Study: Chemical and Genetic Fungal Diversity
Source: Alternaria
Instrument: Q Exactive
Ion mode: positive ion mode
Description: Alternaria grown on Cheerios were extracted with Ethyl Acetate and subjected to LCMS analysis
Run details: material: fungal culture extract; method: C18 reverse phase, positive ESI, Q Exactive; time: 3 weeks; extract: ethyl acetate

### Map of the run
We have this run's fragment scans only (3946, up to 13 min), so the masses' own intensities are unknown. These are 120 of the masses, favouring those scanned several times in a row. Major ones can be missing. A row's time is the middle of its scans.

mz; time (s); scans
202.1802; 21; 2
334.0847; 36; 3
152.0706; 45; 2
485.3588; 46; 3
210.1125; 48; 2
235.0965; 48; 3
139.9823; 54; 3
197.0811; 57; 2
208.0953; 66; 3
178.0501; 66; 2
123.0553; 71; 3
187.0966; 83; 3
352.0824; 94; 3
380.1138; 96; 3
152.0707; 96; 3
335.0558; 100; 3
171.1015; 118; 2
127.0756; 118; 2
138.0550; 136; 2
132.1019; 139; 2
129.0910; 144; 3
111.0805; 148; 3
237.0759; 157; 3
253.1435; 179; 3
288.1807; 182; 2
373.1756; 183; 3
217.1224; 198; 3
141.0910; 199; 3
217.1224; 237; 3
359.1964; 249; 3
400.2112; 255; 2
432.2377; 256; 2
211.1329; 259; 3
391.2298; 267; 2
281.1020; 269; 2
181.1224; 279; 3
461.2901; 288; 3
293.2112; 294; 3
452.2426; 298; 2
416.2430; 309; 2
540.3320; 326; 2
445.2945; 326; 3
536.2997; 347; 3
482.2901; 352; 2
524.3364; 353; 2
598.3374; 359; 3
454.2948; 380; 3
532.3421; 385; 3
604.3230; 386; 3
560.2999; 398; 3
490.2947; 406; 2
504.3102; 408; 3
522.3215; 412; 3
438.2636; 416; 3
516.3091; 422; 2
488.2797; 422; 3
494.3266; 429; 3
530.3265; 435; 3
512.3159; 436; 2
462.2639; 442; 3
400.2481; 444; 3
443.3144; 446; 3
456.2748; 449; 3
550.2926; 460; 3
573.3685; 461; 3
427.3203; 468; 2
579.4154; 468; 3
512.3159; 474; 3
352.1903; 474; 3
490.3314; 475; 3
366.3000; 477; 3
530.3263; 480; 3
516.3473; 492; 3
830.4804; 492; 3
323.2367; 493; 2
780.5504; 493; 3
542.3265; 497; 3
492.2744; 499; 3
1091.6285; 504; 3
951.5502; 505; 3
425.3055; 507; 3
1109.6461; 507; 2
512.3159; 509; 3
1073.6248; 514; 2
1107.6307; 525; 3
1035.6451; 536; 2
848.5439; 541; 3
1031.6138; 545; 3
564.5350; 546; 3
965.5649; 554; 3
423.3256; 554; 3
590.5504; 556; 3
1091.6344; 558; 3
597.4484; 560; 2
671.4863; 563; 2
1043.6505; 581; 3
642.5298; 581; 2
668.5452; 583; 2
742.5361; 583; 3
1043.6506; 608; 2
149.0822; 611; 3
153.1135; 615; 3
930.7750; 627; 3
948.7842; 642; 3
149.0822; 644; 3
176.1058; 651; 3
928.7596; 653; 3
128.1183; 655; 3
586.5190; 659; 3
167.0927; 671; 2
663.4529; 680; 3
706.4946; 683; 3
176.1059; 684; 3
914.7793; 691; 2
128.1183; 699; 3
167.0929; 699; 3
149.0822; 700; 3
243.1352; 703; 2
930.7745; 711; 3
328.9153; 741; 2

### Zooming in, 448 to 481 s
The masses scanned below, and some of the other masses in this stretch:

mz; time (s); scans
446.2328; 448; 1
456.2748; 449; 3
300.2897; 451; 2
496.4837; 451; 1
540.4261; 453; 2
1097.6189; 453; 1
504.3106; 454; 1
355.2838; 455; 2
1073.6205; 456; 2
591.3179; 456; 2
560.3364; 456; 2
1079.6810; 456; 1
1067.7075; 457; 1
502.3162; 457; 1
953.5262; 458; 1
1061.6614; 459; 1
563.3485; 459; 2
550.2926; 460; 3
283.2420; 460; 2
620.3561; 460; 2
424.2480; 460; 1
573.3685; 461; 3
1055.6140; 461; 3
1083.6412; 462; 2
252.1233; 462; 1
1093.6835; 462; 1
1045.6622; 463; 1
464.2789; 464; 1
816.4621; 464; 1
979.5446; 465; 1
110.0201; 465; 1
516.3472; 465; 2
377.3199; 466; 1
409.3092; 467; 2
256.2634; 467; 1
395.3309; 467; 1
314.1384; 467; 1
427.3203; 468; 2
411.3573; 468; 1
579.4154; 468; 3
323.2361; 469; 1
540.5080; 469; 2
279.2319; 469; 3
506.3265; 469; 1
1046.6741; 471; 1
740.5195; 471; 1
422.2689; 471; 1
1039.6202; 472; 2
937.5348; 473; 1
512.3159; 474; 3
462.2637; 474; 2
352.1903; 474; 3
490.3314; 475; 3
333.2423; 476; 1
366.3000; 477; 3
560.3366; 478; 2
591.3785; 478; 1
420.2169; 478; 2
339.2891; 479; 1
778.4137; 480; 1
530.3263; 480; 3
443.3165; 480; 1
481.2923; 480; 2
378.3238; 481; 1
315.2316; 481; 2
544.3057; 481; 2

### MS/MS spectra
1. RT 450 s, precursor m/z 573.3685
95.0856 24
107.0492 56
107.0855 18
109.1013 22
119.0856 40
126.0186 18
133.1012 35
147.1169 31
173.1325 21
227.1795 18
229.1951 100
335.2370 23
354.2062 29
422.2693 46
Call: Ranked ion formulas (unconfirmed): C36H49N2O4+, score 0.54. If C36H49N2O4+: assigned ions: 422.2693 C27H36NO3+, 354.2062 C22H28NO3+, 335.2370 C24H31O+, 229.1951 C17H25+, 227.1795 C17H23+, 173.1325 C13H17+, 126.0186 C5H4NO3+, 119.0856 C9H11+, 109.1013 C8H13+, 107.0855 C8H11+, 107.0492 C7H7O+, 95.0856 C7H11+.

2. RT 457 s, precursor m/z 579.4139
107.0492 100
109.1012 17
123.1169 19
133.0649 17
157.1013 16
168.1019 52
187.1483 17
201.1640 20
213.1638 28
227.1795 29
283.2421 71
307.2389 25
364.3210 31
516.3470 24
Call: Low-mass fragments fit 157.1013 C12H13+, 123.1169 C9H15+, 109.1012 C8H13+, 107.0492 C7H7O+.

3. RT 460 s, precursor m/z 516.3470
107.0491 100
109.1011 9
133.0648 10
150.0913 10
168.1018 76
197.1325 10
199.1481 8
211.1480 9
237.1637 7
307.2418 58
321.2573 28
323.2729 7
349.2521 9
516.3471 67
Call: Precursor ion composition C34H46NO3+; no structure assigned.
Assigned peaks:
- 516.3471 = precursor
- 349.2521 = C25H33O+
- 323.2729 = C24H35+
- 321.2573 = C24H33+
- 307.2418 = C23H31+
- 237.1637 = C18H21+
- 211.1480 = C16H19+
- 199.1481 = C15H19+
- 197.1325 = C15H17+
- 168.1018 = C9H14NO2+
- 150.0913 = C9H12NO+
- 133.0648 = C9H9O+
- 109.1011 = C8H13+
- 107.0491 = C7H7O+

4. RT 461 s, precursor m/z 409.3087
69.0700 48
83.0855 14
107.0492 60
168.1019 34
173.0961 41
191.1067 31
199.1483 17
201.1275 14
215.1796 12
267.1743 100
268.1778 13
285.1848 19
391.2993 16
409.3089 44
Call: Tentative composition C28H41O2+. A better scan would help confirm this. Estimated probability 0.67.
Assigned peaks:
- 409.3089 = precursor
- 391.2993 = C28H39O+ (loss of H2O)
- 285.1848 = C19H25O2+
- 267.1743 = C19H23O+
- 215.1796 = C16H23+
- 201.1275 = C14H17O+
- 199.1483 = C15H19+
- 191.1067 = C12H15O2+
- 173.0961 = C12H13O+
- 107.0492 = C7H7O+
- 83.0855 = C6H11+
- 69.0700 = C5H9+

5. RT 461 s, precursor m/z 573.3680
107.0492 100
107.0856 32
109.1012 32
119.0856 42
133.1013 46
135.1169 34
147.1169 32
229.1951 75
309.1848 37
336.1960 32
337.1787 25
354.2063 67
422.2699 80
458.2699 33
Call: Ranked ion formulas (unconfirmed): C36H49N2O4+, score 0.36. Low-mass fragments fit 119.0856 C9H11+, 109.1012 C8H13+, 107.0856 C8H11+, 107.0492 C7H7O+.

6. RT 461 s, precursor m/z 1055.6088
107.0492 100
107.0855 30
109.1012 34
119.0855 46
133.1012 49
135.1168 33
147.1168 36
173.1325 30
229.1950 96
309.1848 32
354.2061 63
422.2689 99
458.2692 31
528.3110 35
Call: Low-mass fragments fit 173.1325 C13H17+, 119.0855 C9H11+, 109.1012 C8H13+, 107.0855 C8H11+, 107.0492 C7H7O+.

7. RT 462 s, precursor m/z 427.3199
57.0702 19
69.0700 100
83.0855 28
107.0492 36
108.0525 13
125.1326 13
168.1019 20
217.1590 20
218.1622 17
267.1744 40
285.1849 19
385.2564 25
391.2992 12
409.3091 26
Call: Composition C28H43O3+; not identified further. Estimated probability 0.99.
Assigned peaks:
- 409.3091 = C28H41O2+ (loss of H2O)
- 391.2992 = C28H39O+ (loss of 2 H2O)
- 285.1849 = C19H25O2+
- 267.1744 = C19H23O+
- 217.1590 = C15H21O+
- 125.1326 = C9H17+
- 107.0492 = C7H7O+
- 83.0855 = C6H11+
- 69.0700 = C5H9+
- 57.0702 = C4H9+

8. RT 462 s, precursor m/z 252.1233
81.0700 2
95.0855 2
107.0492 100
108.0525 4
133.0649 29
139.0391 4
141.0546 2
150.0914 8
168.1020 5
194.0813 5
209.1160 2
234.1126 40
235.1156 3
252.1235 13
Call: Composition C13H18NO4+; not identified further. Estimated probability 0.99.
Assigned peaks:
- 252.1235 = precursor
- 234.1126 = C13H16NO3+ (loss of H2O)
- 194.0813 = C10H12NO3+ (loss of C3H6O)
- 168.1020 = C9H14NO2+ (loss of C4H4O2)
- 150.0914 = C9H12NO+
- 139.0391 = C7H7O3+
- 133.0649 = C9H9O+
- 107.0492 = C7H7O+

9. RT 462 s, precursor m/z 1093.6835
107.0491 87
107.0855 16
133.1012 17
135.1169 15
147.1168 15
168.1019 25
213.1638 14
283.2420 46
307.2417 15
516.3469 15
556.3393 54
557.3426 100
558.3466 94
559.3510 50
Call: Low-mass fragments fit 107.0855 C8H11+, 107.0491 C7H7O+.

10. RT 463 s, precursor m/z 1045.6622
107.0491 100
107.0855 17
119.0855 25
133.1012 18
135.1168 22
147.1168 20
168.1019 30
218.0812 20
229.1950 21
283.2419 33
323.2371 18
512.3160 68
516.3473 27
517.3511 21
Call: Low-mass fragments fit 119.0855 C9H11+, 107.0855 C8H11+, 107.0491 C7H7O+.

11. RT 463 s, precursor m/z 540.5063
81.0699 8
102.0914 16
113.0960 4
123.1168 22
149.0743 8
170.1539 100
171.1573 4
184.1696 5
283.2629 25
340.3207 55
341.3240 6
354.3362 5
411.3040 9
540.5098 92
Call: Low-mass fragments fit 170.1539 C10H20NO+, 123.1168 C9H15+, 102.0914 C5H12NO+, 81.0699 C6H9+.

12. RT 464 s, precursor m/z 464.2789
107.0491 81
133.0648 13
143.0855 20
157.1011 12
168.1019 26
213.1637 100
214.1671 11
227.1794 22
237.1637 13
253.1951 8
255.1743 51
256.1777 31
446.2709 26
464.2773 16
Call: Ranked ion formulas (unconfirmed): C21H42N3O6S+, score 0.11. Low-mass fragments fit 157.1011 C12H13+, 143.0855 C11H11+, 107.0491 C7H7O+.

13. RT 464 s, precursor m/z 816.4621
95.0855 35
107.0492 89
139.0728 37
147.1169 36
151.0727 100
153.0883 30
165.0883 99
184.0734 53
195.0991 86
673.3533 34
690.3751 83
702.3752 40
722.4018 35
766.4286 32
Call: Low-mass fragments fit 107.0492 C7H7O+, 95.0855 C7H11+.

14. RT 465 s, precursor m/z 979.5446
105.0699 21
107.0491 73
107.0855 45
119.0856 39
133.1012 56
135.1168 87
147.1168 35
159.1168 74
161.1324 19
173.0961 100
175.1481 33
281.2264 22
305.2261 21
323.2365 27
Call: Low-mass fragments fit 161.1324 C12H17+, 159.1168 C12H15+, 119.0856 C9H11+, 107.0855 C8H11+, 107.0491 C7H7O+, 105.0699 C8H9+.

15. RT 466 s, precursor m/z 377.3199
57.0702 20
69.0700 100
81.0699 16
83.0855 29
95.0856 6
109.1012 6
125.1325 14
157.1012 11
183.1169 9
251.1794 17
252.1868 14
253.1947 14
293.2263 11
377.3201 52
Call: Composition C28H41+; not identified further. Estimated probability 1.00. Class: Steroids and steroid derivatives.
Assigned peaks:
- 377.3201 = precursor
- 293.2263 = C22H29+ (loss of C6H12)
- 253.1947 = C19H25+
- 252.1868 = C19H24+•
- 251.1794 = C19H23+
- 183.1169 = C14H15+
- 157.1012 = C12H13+
- 125.1325 = C9H17+
- 109.1012 = C8H13+
- 95.0856 = C7H11+
- 83.0855 = C6H11+
- 81.0699 = C6H9+
- 69.0700 = C5H9+
- 57.0702 = C4H9+

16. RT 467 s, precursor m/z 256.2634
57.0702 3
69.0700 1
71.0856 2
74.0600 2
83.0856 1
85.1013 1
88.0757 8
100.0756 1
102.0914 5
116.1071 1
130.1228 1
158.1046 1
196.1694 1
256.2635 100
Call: Putatively Palmitamide (C16H33NO, [M+H]+): O=C(N)CCCCCCCCCCCCCCC In shorthand, FA 16:0 amide. Branching and double-bond position are not determined by this spectrum. Belongs to Lipids and lipid-like molecules > Fatty Acyls.
Assigned peaks:
- 256.2635 = precursor
- 130.1228 = C7H16NO+
- 116.1071 = C6H14NO+
- 102.0914 = C5H12NO+
- 100.0756 = C5H10NO+
- 88.0757 = C4H10NO+
- 85.1013 = C6H13+
- 83.0856 = C6H11+
- 74.0600 = C3H8NO+
- 71.0856 = C5H11+
- 69.0700 = C5H9+
- 57.0702 = C4H9+

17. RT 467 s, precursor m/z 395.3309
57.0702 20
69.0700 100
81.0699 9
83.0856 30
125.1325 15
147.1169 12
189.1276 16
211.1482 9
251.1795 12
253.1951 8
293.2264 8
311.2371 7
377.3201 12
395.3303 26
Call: Ion C28H43O+, likely [M+H]+ of C28H42O; structure open. Estimated probability 0.76. Class: Steroids and steroid derivatives.
Chance of each structure:
- CC(C)C(C)C=CC(C)C1CC=C2C3=C(CCC21C)C1(C)CCC(O)CC1=CC3 as [M+H]+, p=34%
- Cerevisterol, CC(C)C(C)C=CC(C)C1CCC2C3=CC(O)C4(O)CC(O)CCC4(C)C3CCC21C as [M+H-2H2O]+, p=14%
- not listed, p=52%
Assigned peaks:
- 395.3303 = precursor
- 377.3201 = C28H41+ (loss of H2O)
- 311.2371 = C22H31O+ (loss of C6H12)
- 293.2264 = C22H29+
- 253.1951 = C19H25+
- 251.1795 = C19H23+
- 211.1482 = C16H19+
- 189.1276 = C13H17O+
- 125.1325 = C9H17+
- 83.0856 = C6H11+
- 81.0699 = C6H9+
- 69.0700 = C5H9+
- 57.0702 = C4H9+

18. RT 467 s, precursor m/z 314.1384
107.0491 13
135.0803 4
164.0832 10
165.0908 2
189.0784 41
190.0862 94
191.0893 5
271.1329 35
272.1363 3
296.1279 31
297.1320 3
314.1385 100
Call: Composition C18H20NO4+; not identified further. Estimated probability 0.99.
Assigned peaks:
- 314.1385 = precursor
- 296.1279 = C18H18NO3+ (loss of H2O)
- 271.1329 = C17H19O3+ (loss of HNCO)
- 190.0862 = C11H12NO2+
- 189.0784 = C11H11NO2+•
- 164.0832 = C10H12O2+•
- 135.0803 = C9H11O+
- 107.0491 = C7H7O+

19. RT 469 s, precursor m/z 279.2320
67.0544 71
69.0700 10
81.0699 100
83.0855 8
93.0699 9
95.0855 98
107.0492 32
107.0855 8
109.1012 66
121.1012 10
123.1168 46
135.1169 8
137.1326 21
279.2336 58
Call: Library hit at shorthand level: FA 18:3 | C18H30O2 | [M+H]+. (fatty acid).
Assigned peaks:
- 279.2336 = precursor
- 137.1326 = C10H17+
- 123.1168 = C9H15+
- 109.1012 = C8H13+
- 107.0855 = C8H11+
- 95.0855 = C7H11+
- 93.0699 = C7H9+
- 83.0855 = C6H11+
- 81.0699 = C6H9+
- 69.0700 = C5H9+
- 67.0544 = C5H7+

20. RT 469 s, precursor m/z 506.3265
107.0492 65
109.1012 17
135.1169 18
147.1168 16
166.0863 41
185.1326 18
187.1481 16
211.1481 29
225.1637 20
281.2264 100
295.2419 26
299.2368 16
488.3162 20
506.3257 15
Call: Tentative composition C32H44NO4+. Estimated probability 0.80.
Assigned peaks:
- 506.3257 = precursor
- 488.3162 = C32H42NO3+ (loss of H2O)
- 299.2368 = C21H31O+
- 295.2419 = C22H31+
- 281.2264 = C21H29+
- 225.1637 = C17H21+
- 211.1481 = C16H19+
- 187.1481 = C14H19+
- 185.1326 = C14H17+
- 166.0863 = C9H12NO2+
- 109.1012 = C8H13+
- 107.0492 = C7H7O+

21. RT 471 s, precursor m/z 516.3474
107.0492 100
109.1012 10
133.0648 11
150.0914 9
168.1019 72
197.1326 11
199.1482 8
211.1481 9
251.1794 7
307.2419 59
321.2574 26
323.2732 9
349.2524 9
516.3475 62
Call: Precursor ion composition C34H46NO3+; no structure assigned.
Assigned peaks:
- 516.3475 = precursor
- 349.2524 = C25H33O+
- 323.2732 = C24H35+
- 321.2574 = C24H33+
- 307.2419 = C23H31+
- 251.1794 = C19H23+
- 211.1481 = C16H19+
- 199.1482 = C15H19+
- 197.1326 = C15H17+
- 168.1019 = C9H14NO2+
- 150.0914 = C9H12NO+
- 133.0648 = C9H9O+
- 109.1012 = C8H13+
- 107.0492 = C7H7O+

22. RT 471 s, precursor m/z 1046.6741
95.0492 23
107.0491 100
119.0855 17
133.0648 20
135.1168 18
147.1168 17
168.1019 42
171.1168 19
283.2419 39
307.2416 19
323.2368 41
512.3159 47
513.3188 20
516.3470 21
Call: Low-mass fragments fit 171.1168 C13H15+, 119.0855 C9H11+, 107.0491 C7H7O+, 95.0492 C6H7O+.

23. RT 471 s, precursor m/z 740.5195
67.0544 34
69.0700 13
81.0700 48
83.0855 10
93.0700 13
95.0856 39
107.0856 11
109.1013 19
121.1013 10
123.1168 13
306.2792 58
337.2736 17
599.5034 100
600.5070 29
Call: [M+H]+ of PE 36:4, C41H74NO8P (rule-based lipid annotation).
Assigned peaks:
- 599.5034 = C39H67O4+
- 337.2736 = C21H37O3+
- 306.2792 = C20H36NO+
- 123.1168 = C9H15+
- 109.1013 = C8H13+
- 107.0856 = C8H11+
- 95.0856 = C7H11+
- 93.0700 = C7H9+
- 83.0855 = C6H11+
- 81.0700 = C6H9+
- 69.0700 = C5H9+
- 67.0544 = C5H7+

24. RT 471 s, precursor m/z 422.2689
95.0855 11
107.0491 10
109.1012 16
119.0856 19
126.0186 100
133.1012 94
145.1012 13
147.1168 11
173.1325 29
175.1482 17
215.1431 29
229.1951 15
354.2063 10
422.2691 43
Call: Composition C27H36NO3+; not identified further. Estimated probability 0.95.
Assigned peaks:
- 422.2691 = precursor
- 354.2063 = C22H28NO3+ (loss of C5H8)
- 229.1951 = C17H25+
- 215.1431 = C15H19O+
- 175.1482 = C13H19+
- 173.1325 = C13H17+
- 145.1012 = C11H13+
- 126.0186 = C5H4NO3+
- 119.0856 = C9H11+
- 109.1012 = C8H13+
- 107.0491 = C7H7O+
- 95.0855 = C7H11+

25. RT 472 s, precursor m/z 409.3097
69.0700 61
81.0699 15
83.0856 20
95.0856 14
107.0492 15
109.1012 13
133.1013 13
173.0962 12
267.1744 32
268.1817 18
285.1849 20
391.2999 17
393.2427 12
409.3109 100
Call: Composition C28H41O2+; not identified further. Estimated probability 0.99.
Assigned peaks:
- 409.3109 = precursor
- 391.2999 = C28H39O+ (loss of H2O)
- 285.1849 = C19H25O2+
- 268.1817 = C19H24O+•
- 267.1744 = C19H23O+
- 173.0962 = C12H13O+
- 109.1012 = C8H13+
- 107.0492 = C7H7O+
- 95.0856 = C7H11+
- 83.0856 = C6H11+
- 81.0699 = C6H9+
- 69.0700 = C5H9+

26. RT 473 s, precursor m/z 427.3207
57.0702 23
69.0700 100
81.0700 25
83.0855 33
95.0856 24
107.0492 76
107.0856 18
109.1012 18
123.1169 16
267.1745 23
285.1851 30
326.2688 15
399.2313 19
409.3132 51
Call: Composition C28H43O3+; not identified further. Estimated probability 0.99.
Assigned peaks:
- 285.1851 = C19H25O2+
- 267.1745 = C19H23O+
- 123.1169 = C9H15+
- 109.1012 = C8H13+
- 107.0856 = C8H11+
- 107.0492 = C7H7O+
- 95.0856 = C7H11+
- 83.0855 = C6H11+
- 81.0700 = C6H9+
- 69.0700 = C5H9+
- 57.0702 = C4H9+

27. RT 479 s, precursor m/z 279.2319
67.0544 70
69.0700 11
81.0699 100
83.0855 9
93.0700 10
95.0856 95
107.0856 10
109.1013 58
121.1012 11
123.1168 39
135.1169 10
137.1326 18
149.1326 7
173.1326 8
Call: C18H30O2, seen as [M+H]+: FA 18:3. (fatty acid).
Assigned peaks:
- 149.1326 = C11H17+
- 137.1326 = C10H17+
- 123.1168 = C9H15+
- 109.1013 = C8H13+
- 107.0856 = C8H11+
- 95.0856 = C7H11+
- 93.0700 = C7H9+
- 83.0855 = C6H11+
- 81.0699 = C6H9+
- 69.0700 = C5H9+
- 67.0544 = C5H7+

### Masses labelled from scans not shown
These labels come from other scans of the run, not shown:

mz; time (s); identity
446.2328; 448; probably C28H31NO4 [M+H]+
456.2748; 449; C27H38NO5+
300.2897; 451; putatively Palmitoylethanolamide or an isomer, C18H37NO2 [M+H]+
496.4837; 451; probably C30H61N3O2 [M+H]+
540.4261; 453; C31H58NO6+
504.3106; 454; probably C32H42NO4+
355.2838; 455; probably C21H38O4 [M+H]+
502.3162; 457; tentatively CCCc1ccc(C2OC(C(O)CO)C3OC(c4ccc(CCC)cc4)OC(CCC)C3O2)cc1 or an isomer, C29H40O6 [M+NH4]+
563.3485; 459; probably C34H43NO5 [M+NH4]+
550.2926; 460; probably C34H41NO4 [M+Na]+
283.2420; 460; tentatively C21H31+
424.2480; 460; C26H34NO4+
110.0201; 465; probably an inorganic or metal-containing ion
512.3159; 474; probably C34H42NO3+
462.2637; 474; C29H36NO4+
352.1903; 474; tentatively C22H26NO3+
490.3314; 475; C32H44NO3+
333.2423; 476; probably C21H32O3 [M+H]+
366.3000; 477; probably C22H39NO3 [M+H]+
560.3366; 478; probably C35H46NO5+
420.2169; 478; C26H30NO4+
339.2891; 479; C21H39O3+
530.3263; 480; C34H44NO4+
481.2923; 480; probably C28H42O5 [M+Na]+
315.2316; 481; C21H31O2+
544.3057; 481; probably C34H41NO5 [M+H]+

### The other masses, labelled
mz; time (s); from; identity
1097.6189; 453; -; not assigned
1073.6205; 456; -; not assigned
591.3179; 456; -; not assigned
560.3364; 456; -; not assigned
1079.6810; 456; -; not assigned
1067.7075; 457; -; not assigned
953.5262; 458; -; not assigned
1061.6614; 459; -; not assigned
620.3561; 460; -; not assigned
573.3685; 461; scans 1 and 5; not assigned
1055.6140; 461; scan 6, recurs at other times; not assigned (perhaps background, or a peak's tail)
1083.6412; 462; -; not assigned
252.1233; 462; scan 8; C13H18NO4+
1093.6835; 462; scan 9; not assigned
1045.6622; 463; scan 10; not assigned
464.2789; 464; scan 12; not assigned
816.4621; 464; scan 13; not assigned
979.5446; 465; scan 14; not assigned
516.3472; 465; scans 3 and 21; C34H46NO3+
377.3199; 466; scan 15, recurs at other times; C28H41+ (perhaps background, or a peak's tail)
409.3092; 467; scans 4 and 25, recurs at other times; tentatively C28H41O2+ (perhaps background, or a peak's tail)
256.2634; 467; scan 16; putatively Palmitamide or an isomer, C16H33NO [M+H]+, usually a lab contaminant
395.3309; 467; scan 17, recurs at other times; probably C28H42O [M+H]+ (perhaps background, or a peak's tail)
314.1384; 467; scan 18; C18H20NO4+
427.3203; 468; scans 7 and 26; C28H43O3+
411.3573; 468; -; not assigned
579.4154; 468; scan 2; not assigned
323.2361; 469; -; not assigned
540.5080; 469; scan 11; not assigned
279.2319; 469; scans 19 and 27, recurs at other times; putatively FA 18:3, C18H30O2 [M+H]+ (perhaps background, or a peak's tail)
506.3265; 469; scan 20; tentatively C32H44NO4+
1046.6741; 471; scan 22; not assigned
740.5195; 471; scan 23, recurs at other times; PE 36:4, C41H74NO8P [M+H]+ (perhaps background, or a peak's tail)
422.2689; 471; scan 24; C27H36NO3+
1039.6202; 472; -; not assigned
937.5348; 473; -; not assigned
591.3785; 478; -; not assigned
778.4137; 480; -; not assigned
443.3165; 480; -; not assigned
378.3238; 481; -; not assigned